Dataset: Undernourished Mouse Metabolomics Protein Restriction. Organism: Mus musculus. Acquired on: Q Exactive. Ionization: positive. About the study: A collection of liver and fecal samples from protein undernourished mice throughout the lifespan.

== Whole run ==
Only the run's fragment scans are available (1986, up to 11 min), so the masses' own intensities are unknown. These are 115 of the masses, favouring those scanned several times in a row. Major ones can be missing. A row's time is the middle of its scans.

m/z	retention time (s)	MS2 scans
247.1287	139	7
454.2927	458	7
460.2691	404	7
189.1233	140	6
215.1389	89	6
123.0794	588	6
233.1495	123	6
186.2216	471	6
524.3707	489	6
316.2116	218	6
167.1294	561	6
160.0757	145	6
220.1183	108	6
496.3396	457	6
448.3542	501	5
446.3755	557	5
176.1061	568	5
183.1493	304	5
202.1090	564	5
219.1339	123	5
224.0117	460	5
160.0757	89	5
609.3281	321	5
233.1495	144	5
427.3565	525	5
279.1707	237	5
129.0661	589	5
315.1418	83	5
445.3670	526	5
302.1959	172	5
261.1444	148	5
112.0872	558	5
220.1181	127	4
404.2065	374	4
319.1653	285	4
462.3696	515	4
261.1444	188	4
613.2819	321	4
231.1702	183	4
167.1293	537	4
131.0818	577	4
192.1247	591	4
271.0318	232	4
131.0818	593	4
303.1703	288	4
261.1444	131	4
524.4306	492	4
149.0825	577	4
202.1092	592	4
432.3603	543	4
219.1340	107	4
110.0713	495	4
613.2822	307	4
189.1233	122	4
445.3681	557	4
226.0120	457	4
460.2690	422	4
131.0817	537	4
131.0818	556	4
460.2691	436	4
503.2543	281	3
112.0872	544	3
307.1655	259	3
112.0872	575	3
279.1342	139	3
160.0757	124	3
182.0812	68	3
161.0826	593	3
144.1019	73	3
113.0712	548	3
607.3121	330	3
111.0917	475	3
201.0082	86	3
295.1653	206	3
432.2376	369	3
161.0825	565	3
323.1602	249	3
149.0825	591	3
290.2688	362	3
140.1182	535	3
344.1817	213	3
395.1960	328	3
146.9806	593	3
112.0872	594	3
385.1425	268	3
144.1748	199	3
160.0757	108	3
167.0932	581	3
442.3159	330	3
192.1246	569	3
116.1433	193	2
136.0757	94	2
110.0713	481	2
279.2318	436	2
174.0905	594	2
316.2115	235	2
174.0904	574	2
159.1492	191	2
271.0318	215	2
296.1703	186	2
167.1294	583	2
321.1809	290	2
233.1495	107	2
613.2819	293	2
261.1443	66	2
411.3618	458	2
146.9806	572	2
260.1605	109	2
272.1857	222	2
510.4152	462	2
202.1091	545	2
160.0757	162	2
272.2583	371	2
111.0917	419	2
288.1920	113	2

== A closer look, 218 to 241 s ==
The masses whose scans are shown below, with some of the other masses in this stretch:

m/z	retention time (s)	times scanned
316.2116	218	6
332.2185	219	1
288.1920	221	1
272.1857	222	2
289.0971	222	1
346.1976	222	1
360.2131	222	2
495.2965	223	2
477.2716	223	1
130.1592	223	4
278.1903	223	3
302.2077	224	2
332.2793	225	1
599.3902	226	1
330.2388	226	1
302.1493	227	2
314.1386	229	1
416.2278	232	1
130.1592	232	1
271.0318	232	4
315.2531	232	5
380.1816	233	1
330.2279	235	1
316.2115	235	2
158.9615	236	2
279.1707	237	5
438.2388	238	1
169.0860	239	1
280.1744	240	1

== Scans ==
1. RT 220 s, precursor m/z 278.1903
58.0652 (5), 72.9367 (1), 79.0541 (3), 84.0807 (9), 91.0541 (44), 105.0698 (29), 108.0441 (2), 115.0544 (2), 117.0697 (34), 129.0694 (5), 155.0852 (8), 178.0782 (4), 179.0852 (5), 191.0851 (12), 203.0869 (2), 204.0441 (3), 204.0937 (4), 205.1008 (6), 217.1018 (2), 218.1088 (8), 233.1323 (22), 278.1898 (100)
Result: Putatively Amitriptyline (C20H23N, [M+H]+): CN(C)CCC=C1c2ccccc2CCc2ccccc21 A positional isomer or stereoisomer could give the same spectrum. Compound class: Benzenoids / Dibenzocycloheptenes.
Assigned peaks: 278.1898 = C20H24N+ precursor | 233.1323 = C18H17+ loss of C2H7N | 218.1088 = C17H14+• | 205.1008 = C16H13+ (*C=C1c2ccccc2CCc2ccccc21) | 191.0851 = C15H11+ loss of C5H13N | 179.0852 = C14H11+ loss of C6H13N | 155.0852 = C12H11+ loss of C8H13N | 129.0694 = C10H9+ loss of C10H15N | 117.0697 = C9H9+ loss of C11H15N | 115.0544 = C9H7+ loss of C11H17N | 105.0698 = C8H9+ loss of C12H15N | 91.0541 = C7H7+ benzyl/tropylium | 84.0807 = C5H10N+ loss of C15H14 | 79.0541 = C6H7+ loss of C14H17N | 58.0652 = C3H8N+ dimethyliminium

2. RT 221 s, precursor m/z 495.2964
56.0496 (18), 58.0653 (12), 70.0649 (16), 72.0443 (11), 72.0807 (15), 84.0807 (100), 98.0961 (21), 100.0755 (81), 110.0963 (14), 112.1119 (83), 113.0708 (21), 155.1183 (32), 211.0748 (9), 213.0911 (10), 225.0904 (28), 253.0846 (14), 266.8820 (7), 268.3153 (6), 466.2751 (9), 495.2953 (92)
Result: Ion C28H39N4O4+, likely [M+H]+ of C28H38N4O4; structure open. Class: Macrolactams.
Assigned peaks: 495.2953 = C28H39N4O4+ precursor | 225.0904 = C15H13O2+ | 213.0911 = C14H13O2+ | 211.0748 = C14H11O2+ | 155.1183 = C8H15N2O+ | 113.0708 = C5H9N2O+ | 112.1119 = C7H14N+ | 110.0963 = C7H12N+ | 100.0755 = C5H10NO+ | 98.0961 = C6H12N+ | 84.0807 = C5H10N+ | 72.0807 = C4H10N+ | 72.0443 = C3H6NO+ | 70.0649 = C4H8N+ | 58.0653 = C3H8N+ | 56.0496 = C3H6N+
Ranked candidates for C28H38N4O4 [M+H]+: O=C1CC2NCCCNCCCCN(CCCN1)C(=O)CCc1ccc(O)c(c1)Oc1ccc2cc1 (in silico) 17% | O=C1CC2NCCCNCCCCN(CCCN1)C(=O)C(Cc1ccc(O)cc1)c1cc2ccc1O (in silico) 3% | not listed 80%

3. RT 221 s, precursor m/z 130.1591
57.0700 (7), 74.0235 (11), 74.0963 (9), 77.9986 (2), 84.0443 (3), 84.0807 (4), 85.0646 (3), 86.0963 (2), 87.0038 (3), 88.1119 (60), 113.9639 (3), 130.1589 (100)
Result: Composition C8H20N+; not identified further. Class: Organonitrogen compounds.
Assigned peaks: 130.1589 = C8H20N+ precursor | 88.1119 = C5H14N+ loss of C3H6 | 74.0963 = C4H12N+ loss of C4H8 | 57.0700 = C4H9+ loss of C4H11N

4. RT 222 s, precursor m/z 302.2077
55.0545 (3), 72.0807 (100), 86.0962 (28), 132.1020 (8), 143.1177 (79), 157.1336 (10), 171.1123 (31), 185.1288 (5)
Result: Ion C14H28N3O4+, likely [M+H]+ of C14H27N3O4; structure open.
Assigned peaks: 185.1288 = C9H17N2O2+ loss of C5H11NO2 | 171.1123 = C8H15N2O2+ loss of C6H13NO2 | 157.1336 = C8H17N2O+ loss of C6H11NO3 | 143.1177 = C7H15N2O+ loss of C7H13NO3 | 132.1020 = C6H14NO2+ loss of C8H14N2O2 | 86.0962 = C5H12N+ | 72.0807 = C4H10N+
Ranked candidates for C14H27N3O4 [M+H]+: Ala-Val-Ile, CCC(C)C(NC(=O)C(NC(=O)C(C)N)C(C)C)C(=O)O 18% | Ala-Val-Leu, CC(C)CC(NC(=O)C(NC(=O)C(C)N)C(C)C)C(=O)O 12% | not listed 70%

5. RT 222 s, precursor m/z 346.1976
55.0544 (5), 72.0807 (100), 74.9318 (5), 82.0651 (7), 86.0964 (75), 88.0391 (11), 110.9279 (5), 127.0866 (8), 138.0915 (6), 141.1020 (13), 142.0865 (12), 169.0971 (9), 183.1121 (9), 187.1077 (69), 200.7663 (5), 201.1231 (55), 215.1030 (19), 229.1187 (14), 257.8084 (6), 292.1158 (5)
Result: Ion C15H28N3O6+, likely [M+H]+ of C15H27N3O6; structure open. Class: Polypeptides.
Assigned peaks: 229.1187 = C10H17N2O4+ loss of C5H11NO2 | 215.1030 = C9H15N2O4+ loss of C6H13NO2 | 201.1231 = C9H17N2O3+ loss of C6H11NO3 | 187.1077 = C8H15N2O3+ loss of C7H13NO3 | 183.1121 = C9H15N2O2+ loss of C6H13NO4 | 169.0971 = C8H13N2O2+ loss of C7H15NO4 | 142.0865 = C7H12NO2+ | 141.1020 = C7H13N2O+ | 138.0915 = C8H12NO+ | 127.0866 = C6H11N2O+ | 88.0391 = C3H6NO2+ | 86.0964 = C5H12N+ | 82.0651 = C5H8N+ | 72.0807 = C4H10N+ | 55.0544 = C4H7+
Ranked candidates for C15H27N3O6 [M+H]+: Val-Asp-Ile, CCC(C)C(NC(=O)C(CC(=O)O)NC(=O)C(N)C(C)C)C(=O)O 9% | Val-Asp-Leu, CC(C)CC(NC(=O)C(CC(=O)O)NC(=O)C(N)C(C)C)C(=O)O 7% | not listed 84%

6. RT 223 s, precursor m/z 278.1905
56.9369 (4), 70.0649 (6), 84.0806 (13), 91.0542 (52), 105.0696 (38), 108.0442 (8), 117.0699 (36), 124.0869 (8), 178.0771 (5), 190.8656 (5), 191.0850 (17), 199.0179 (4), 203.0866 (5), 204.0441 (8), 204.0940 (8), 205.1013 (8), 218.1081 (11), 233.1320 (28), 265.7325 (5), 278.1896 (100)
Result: Composition C20H24N+; not identified further. Class: Dibenzocycloheptenes.
Assigned peaks: 278.1896 = C20H24N+ precursor | 233.1320 = C18H17+ loss of C2H7N | 218.1081 = C17H14+• | 205.1013 = C16H13+ loss of C4H11N | 204.0940 = C16H12+• | 191.0850 = C15H11+ loss of C5H13N | 178.0771 = C14H10+• | 117.0699 = C9H9+ loss of C11H15N | 105.0696 = C8H9+ loss of C12H15N | 91.0542 = C7H7+ loss of C13H17N | 84.0806 = C5H10N+ loss of C15H14 | 70.0649 = C4H8N+

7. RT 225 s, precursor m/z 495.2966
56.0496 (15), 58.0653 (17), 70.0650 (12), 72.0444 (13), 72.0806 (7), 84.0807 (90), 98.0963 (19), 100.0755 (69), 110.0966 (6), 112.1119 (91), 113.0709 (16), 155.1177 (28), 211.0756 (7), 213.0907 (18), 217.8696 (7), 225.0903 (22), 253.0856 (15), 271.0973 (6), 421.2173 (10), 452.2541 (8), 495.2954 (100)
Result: Ion C28H39N4O4+, likely [M+H]+ of C28H38N4O4; structure open. Class: Macrolactams.
Assigned peaks: 495.2954 = C28H39N4O4+ precursor | 452.2541 = C26H34N3O4+ loss of C2H5N | 271.0973 = C17H11N4+ | 253.0856 = C16H13O3+ | 225.0903 = C15H13O2+ | 213.0907 = C14H13O2+ | 211.0756 = C14H11O2+ | 155.1177 = C8H15N2O+ | 113.0709 = C5H9N2O+ | 112.1119 = C7H14N+ | 110.0966 = C7H12N+ | 100.0755 = C5H10NO+ | 98.0963 = C6H12N+ | 84.0807 = C5H10N+ | 72.0806 = C4H10N+ | 72.0444 = C3H6NO+ | 70.0650 = C4H8N+ | 58.0653 = C3H8N+ | 56.0496 = C3H6N+
Ranked candidates for C28H38N4O4 [M+H]+: O=C1CC2NCCCNCCCCN(CCCN1)C(=O)CCc1ccc(O)c(c1)Oc1ccc2cc1 (in silico) 17% | O=C1CC2NCCCNCCCCN(CCCN1)C(=O)C(Cc1ccc(O)cc1)c1cc2ccc1O (in silico) 3% | not listed 80%

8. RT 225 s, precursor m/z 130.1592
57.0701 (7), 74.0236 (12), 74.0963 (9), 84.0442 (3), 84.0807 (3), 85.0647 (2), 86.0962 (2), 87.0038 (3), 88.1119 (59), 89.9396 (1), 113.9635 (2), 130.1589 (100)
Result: Composition C8H20N+; not identified further. Class: Organonitrogen compounds.
Assigned peaks: 130.1589 = C8H20N+ precursor | 88.1119 = C5H14N+ loss of C3H6 | 74.0963 = C4H12N+ loss of C4H8 | 57.0701 = C4H9+ loss of C4H11N

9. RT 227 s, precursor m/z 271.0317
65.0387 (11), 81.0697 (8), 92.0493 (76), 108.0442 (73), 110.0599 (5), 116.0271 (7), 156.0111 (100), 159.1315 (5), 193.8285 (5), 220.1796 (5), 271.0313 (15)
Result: Level 2: sulfamethizole | C9H10N4O2S2 | [M+H]+ | Cc1nnc(NS(=O)(=O)c2ccc(N)cc2)s1. (Benzenoids / Benzene and substituted derivatives).
Assigned peaks: 271.0313 = C9H11N4O2S2+ precursor | 156.0111 = C6H6NO2S+ (*S(=O)(=O)c1ccc(N)cc1) | 116.0271 = C3H6N3S+ loss of C6H5NO2S | 110.0599 = C6H8NO+ loss of C3H3N3OS2 | 108.0442 = C6H6NO+ loss of C3H5N3OS2 | 92.0493 = C6H6N+ (*c1ccc(N)cc1) | 65.0387 = C5H5+

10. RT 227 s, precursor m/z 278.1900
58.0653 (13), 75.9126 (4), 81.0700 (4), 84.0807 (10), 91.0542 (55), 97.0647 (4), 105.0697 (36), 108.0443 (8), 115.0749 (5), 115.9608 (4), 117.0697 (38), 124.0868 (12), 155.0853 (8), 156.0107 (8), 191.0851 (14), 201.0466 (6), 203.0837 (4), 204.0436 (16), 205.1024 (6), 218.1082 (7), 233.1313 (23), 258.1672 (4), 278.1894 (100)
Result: Composition C20H24N+; not identified further. Class: Dibenzocycloheptenes.
Assigned peaks: 278.1894 = C20H24N+ precursor | 233.1313 = C18H17+ loss of C2H7N | 218.1082 = C17H14+• | 191.0851 = C15H11+ loss of C5H13N | 155.0853 = C12H11+ loss of C8H13N | 117.0697 = C9H9+ loss of C11H15N | 105.0697 = C8H9+ loss of C12H15N | 91.0542 = C7H7+ loss of C13H17N | 84.0807 = C5H10N+ loss of C15H14 | 81.0700 = C6H9+ loss of C14H15N | 58.0653 = C3H8N+

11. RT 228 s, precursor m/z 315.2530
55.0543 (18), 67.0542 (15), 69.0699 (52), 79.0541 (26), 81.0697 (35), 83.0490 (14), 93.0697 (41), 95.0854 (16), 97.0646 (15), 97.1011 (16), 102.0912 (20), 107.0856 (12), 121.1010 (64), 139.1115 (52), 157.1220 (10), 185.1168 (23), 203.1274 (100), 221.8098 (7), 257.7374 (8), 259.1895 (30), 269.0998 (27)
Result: [M+H]+ of Dibutyl sebacate (C18H34O4); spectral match. CCCCOC(=O)CCCCCCCCC(=O)OCCCC Regioisomers cannot be ruled out by MS2.
Assigned peaks: 259.1895 = C14H27O4+ (*OC(=O)CCCCCCCCC(=O)OCCCC) | 203.1274 = C10H19O4+ loss of C8H16 | 185.1168 = C10H17O3+ loss of C8H18O | 157.1220 = C9H17O2+ (*CCCCC(=O)OCCCC) | 139.1115 = C9H15O+ loss of C9H20O3 | 121.1010 = C9H13+ | 107.0856 = C8H11+ | 97.1011 = C7H13+ | 97.0646 = C6H9O+ | 95.0854 = C7H11+ | 93.0697 = C7H9+ | 83.0490 = C5H7O+ | 81.0697 = C6H9+ | 79.0541 = C6H7+ | 69.0699 = C5H9+ | 67.0542 = C5H7+ | 55.0543 = C4H7+

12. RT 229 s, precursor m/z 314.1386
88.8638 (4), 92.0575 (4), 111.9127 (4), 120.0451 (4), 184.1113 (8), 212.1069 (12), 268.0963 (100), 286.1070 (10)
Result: Coumarin 314, CCOC(=O)c1cc2cc3c4c(c2oc1=O)CCCN4CCC3 or a close isomer (C18H19NO4, [M+H]+).
Assigned peaks: 286.1070 = C16H16NO4+ loss of C2H4 | 268.0963 = C16H14NO3+ loss of C2H6O | 212.1069 = C14H14NO+ loss of C4H6O3 | 184.1113 = C13H14N+ loss of C5H6O4
Ranked candidates for C18H19NO4 [M+H]+: Coumarin 314, CCOC(=O)c1cc2cc3c4c(c2oc1=O)CCCN4CCC3 45% | not listed 55%

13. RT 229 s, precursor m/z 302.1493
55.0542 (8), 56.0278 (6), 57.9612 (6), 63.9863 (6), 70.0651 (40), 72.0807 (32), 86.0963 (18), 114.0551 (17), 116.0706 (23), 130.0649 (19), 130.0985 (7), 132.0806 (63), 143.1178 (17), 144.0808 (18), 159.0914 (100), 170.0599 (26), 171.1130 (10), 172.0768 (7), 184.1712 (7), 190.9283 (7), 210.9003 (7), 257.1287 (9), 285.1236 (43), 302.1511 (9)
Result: Formula C16H19N3O3, ion [M+H]+. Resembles trp-pro (c12ccccc1[nH]cc2CC(N)C(=O)N1CCCC1C(=O)O) but not peak for peak; possibly an isomer.
Assigned peaks: 302.1511 = C16H20N3O3+ precursor | 285.1236 = C16H17N2O3+ loss of NH3 | 257.1287 = C15H17N2O2+ loss of CH3NO | 170.0599 = C11H8NO+ loss of C5H12N2O2 | 159.0914 = C10H11N2+ loss of C6H9NO3 | 144.0808 = C10H10N+ loss of C6H10N2O3 | 132.0806 = C9H10N+ loss of C7H10N2O3

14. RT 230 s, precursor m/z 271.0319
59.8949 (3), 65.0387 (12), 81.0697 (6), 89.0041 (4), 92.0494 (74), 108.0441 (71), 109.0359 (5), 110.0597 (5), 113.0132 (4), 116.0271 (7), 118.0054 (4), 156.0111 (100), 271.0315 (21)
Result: Neutral formula C9H10N4O2S2 ([M+H]+); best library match sulfamethizole, SMILES Cc1nnc(NS(=O)(=O)c2ccc(N)cc2)s1. Class: Benzene and substituted derivatives.
Assigned peaks: 271.0315 = C9H11N4O2S2+ precursor | 156.0111 = C6H6NO2S+ (*S(=O)(=O)c1ccc(N)cc1) | 116.0271 = C3H6N3S+ loss of C6H5NO2S | 110.0597 = C6H8NO+ loss of C3H3N3OS2 | 108.0441 = C6H6NO+ loss of C3H5N3OS2 | 92.0494 = C6H6N+ (*c1ccc(N)cc1) | 65.0387 = C5H5+

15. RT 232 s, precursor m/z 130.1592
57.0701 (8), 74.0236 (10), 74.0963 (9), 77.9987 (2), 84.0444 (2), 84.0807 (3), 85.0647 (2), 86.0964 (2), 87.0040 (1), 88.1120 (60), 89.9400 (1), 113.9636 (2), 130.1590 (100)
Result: Composition C8H20N+; not identified further. Class: Organonitrogen compounds.
Assigned peaks: 130.1590 = C8H20N+ precursor | 88.1120 = C5H14N+ loss of C3H6 | 74.0963 = C4H12N+ loss of C4H8 | 57.0701 = C4H9+ loss of C4H11N

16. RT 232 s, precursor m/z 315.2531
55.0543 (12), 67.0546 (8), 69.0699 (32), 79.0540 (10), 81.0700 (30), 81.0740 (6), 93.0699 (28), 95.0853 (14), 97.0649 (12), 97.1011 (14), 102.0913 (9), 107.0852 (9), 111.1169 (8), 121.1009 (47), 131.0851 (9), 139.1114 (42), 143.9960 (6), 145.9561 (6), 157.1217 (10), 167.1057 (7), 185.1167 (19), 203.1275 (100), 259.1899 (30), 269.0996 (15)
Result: Putatively Dibutyl sebacate (C18H34O4, [M+H]+): CCCCOC(=O)CCCCCCCCC(=O)OCCCC No standard was run, so an isomer is possible. Class: Lipids and lipid-like molecules > Fatty Acyls.
Assigned peaks: 259.1899 = C14H27O4+ (*OC(=O)CCCCCCCCC(=O)OCCCC) | 203.1275 = C10H19O4+ loss of C8H16 | 185.1167 = C10H17O3+ loss of C8H18O | 167.1057 = C10H15O2+ | 157.1217 = C9H17O2+ (*CCCCC(=O)OCCCC) | 139.1114 = C9H15O+ loss of C9H20O3 | 131.0851 = C10H11+ | 121.1009 = C9H13+ | 111.1169 = C8H15+ | 107.0852 = C8H11+ | 97.1011 = C7H13+ | 97.0649 = C6H9O+ | 95.0853 = C7H11+ | 93.0699 = C7H9+ | 81.0700 = C6H9+ | 79.0540 = C6H7+ | 69.0699 = C5H9+ | 67.0546 = C5H7+ | 55.0543 = C4H7+

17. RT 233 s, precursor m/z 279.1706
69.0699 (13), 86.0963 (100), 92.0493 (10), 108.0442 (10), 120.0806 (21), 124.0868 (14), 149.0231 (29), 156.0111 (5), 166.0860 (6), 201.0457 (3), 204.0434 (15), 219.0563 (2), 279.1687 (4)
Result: Ion C15H23N2O3+, likely [M+H]+ of C15H22N2O3; structure open. Class: Carboxylic acids and derivatives.
Assigned peaks: 279.1687 = C15H23N2O3+ precursor | 166.0860 = C9H12NO2+ loss of C6H11NO | 149.0231 = C8H5O3+ loss of C7H18N2 | 120.0806 = C8H10N+ loss of C7H13NO3 | 108.0442 = C6H6NO+ loss of C9H17NO2 | 92.0493 = C6H6N+ loss of C9H17NO3 | 86.0963 = C5H12N+ loss of C10H11NO3 | 69.0699 = C5H9+
Ranked candidates for C15H22N2O3 [M+H]+: H-Ile-Phe, CCC(C)C(N)C(=O)NC(Cc1ccccc1)C(=O)O 17% | H-Leu-Phe-OH, CC(C)CC(N)C(=O)NC(Cc1ccccc1)C(=O)O 6% | not listed 77%

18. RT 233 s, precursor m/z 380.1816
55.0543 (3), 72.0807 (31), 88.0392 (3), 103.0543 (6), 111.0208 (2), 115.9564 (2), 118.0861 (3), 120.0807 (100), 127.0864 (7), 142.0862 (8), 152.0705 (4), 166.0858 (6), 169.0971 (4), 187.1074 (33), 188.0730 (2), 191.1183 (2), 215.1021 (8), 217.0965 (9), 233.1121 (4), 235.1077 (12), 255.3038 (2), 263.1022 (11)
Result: Tentatively Phe-Asp-Val, CC(C)C(NC(=O)C(CC(=O)O)NC(=O)C(N)Cc1ccccc1)C(=O)O or a related isomer (C18H25N3O6, [M+H]+). Class: Carboxylic acids and derivatives.
Assigned peaks: 263.1022 = C13H15N2O4+ loss of C5H11NO2 | 235.1077 = C12H15N2O3+ loss of C6H11NO3 | 217.0965 = C12H13N2O2+ loss of C6H13NO4 | 215.1021 = C9H15N2O4+ loss of C9H11NO2 | 187.1074 = C8H15N2O3+ loss of C10H11NO3 | 166.0858 = C9H12NO2+ | 152.0705 = C8H10NO2+ | 142.0862 = C7H12NO2+ | 127.0864 = C6H11N2O+ | 120.0807 = C8H10N+ | 103.0543 = C8H7+ | 72.0807 = C4H10N+

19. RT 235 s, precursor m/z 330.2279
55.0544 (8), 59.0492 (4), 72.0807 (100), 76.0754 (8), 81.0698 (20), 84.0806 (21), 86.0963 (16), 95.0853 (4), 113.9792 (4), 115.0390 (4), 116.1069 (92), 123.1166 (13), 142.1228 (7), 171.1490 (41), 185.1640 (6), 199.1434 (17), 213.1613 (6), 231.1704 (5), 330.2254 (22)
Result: Ion C17H32NO5+, likely [M+H]+ of C17H31NO5; structure open. A better scan would help confirm this.
Assigned peaks: 330.2254 = C17H32NO5+ precursor | 142.1228 = C8H16NO+ loss of C9H16O4 | 123.1166 = C9H15+ | 116.1069 = C6H14NO+ | 95.0853 = C7H11+ | 86.0963 = C5H12N+ | 84.0806 = C5H10N+ | 81.0698 = C6H9+ | 76.0754 = C3H10NO+ | 72.0807 = C4H10N+ | 55.0544 = C4H7+
Ranked candidates for C17H31NO5 [M+H]+: COCCN1C(C)(C)CC(OC(=O)CCCC(=O)O)CC1(C)C (in silico) 7% | COCCN1C(C)(C)CC(OC(=O)CCC(=O)OC)CC1(C)C (in silico) 5% | not listed 88%

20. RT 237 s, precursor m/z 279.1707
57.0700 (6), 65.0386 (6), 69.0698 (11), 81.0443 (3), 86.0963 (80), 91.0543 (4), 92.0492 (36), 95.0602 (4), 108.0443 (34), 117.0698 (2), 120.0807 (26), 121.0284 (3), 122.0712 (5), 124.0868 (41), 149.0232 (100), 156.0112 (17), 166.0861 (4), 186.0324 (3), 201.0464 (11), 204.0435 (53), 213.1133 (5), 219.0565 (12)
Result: Ion C15H23N2O3+, likely [M+H]+ of C15H22N2O3; structure open. Class: Carboxylic acids and derivatives.
Assigned peaks: 149.0232 = C8H5O3+ loss of C7H18N2 | 120.0807 = C8H10N+ loss of C7H13NO3 | 108.0443 = C6H6NO+ loss of C9H17NO2 | 92.0492 = C6H6N+ loss of C9H17NO3 | 86.0963 = C5H12N+ loss of C10H11NO3 | 69.0698 = C5H9+ | 65.0386 = C5H5+ | 57.0700 = C4H9+
Ranked candidates for C15H22N2O3 [M+H]+: H-Leu-Phe-OH, CC(C)CC(N)C(=O)NC(Cc1ccccc1)C(=O)O 16% | H-Ile-Phe, CCC(C)C(N)C(=O)NC(Cc1ccccc1)C(=O)O 11% | not listed 73%

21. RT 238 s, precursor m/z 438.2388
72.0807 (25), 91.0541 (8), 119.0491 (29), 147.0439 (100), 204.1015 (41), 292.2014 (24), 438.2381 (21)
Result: [M+H]+ of C25H31N3O4; best candidate, uncertain: Dicoumaroyl Spermidine, O=C(C=Cc1ccc(O)cc1)NCCCCNCCCNC(=O)C=Cc1ccc(O)cc1.
Assigned peaks: 438.2381 = C25H32N3O4+ precursor | 292.2014 = C16H26N3O2+ loss of C9H6O2 | 204.1015 = C12H14NO2+ | 147.0439 = C9H7O2+ | 119.0491 = C8H7O+ | 91.0541 = C7H7+ | 72.0807 = C4H10N+
Ranked candidates for C25H31N3O4 [M+H]+: Dicoumaroyl Spermidine, O=C(C=Cc1ccc(O)cc1)NCCCCNCCCNC(=O)C=Cc1ccc(O)cc1 52% | O=C1CC(c2ccc(O)cc2)NCCCN(C(=O)C=Cc2ccc(O)cc2)CCCCN1 9% | O=C1CC(c2ccc(O)cc2)NCCCCN(C(=O)C=Cc2ccc(O)cc2)CCCN1 (in silico) 3% | not listed 36%

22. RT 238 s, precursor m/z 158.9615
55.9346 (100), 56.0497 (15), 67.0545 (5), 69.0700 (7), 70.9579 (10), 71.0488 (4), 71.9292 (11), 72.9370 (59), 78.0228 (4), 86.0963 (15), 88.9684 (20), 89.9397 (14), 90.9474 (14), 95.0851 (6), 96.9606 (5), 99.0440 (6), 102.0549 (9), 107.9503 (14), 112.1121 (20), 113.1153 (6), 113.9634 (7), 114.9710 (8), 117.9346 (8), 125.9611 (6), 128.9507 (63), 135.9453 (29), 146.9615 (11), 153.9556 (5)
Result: Likely salt cluster ion.

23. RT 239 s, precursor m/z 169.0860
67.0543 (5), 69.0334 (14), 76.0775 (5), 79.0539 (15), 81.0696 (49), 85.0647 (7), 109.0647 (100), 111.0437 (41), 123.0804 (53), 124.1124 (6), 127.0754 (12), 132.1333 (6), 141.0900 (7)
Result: Ion C9H13O3+, likely [M+H]+ of C9H12O3; structure open.
Assigned peaks: 141.0900 = C8H13O2+ loss of CO | 127.0754 = C7H11O2+ loss of C2H2O | 123.0804 = C8H11O+ loss of CH2O2 | 111.0437 = C6H7O2+ loss of C3H6O | 109.0647 = C7H9O+ loss of C2H4O2 | 85.0647 = C5H9O+ loss of C4H4O2 | 81.0696 = C6H9+ loss of C3H4O3 | 79.0539 = C6H7+ loss of C3H6O3 | 69.0334 = C4H5O+ loss of C5H8O2 | 67.0543 = C5H7+ loss of C4H6O3
Ranked candidates for C9H12O3 [M+H]+: 3-methyl-2-(3-oxobutyl)-2H-furan-5-one, CC(=O)CCC1OC(=O)C=C1C 24% | CC(=O)CCC1=C(C)COC1=O (in silico) 8% | 3,5-dimethyl-5-(2-oxopropyl)furan-2-one, CC(=O)CC1(C)C=C(C)C(=O)O1 5% | 2-(3-oxobutyl)cyclopentane-1,3-dione, CC(=O)CCC1C(=O)CCC1=O 3% | not listed 60%

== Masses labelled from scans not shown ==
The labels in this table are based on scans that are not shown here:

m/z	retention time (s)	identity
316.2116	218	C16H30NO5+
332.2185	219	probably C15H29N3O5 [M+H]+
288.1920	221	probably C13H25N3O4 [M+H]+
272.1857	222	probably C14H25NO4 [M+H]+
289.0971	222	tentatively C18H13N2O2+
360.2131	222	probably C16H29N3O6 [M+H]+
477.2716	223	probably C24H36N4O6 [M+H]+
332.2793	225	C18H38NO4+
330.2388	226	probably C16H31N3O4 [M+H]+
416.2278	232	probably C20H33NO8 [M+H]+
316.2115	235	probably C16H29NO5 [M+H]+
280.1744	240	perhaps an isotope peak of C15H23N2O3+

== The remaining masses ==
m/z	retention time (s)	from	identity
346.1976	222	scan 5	probably C15H27N3O6 [M+H]+
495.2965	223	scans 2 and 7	probably C28H38N4O4 [M+H]+
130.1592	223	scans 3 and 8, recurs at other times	C8H20N+ (perhaps background, or a peak's tail)
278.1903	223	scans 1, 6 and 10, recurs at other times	putatively Amitriptyline, C20H23N [M+H]+ (perhaps background, or a peak's tail)
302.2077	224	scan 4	probably C14H27N3O4 [M+H]+
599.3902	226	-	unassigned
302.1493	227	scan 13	tentatively trp-pro or an isomer, C16H19N3O3 [M+H]+
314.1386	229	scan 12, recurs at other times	Coumarin 314 or an isomer, C18H19NO4 [M+H]+, usually a lab contaminant (perhaps background, or a peak's tail)
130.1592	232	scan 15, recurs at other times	C8H20N+ (perhaps background, or a peak's tail)
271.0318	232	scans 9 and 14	putatively sulfamethizole, C9H10N4O2S2 [M+H]+, often an added standard
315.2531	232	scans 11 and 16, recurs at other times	putatively Dibutyl sebacate, C18H34O4 [M+H]+, usually a lab contaminant (perhaps background, or a peak's tail)
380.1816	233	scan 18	tentatively Phe-Asp-Val or an isomer, C18H25N3O6 [M+H]+
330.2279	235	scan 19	probably C17H31NO5 [M+H]+
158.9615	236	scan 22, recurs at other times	probably a salt cluster ion (perhaps background, or a peak's tail)
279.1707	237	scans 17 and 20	probably C15H22N2O3 [M+H]+
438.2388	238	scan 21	tentatively Dicoumaroyl Spermidine, C25H31N3O4 [M+H]+
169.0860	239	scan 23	probably C9H12O3 [M+H]+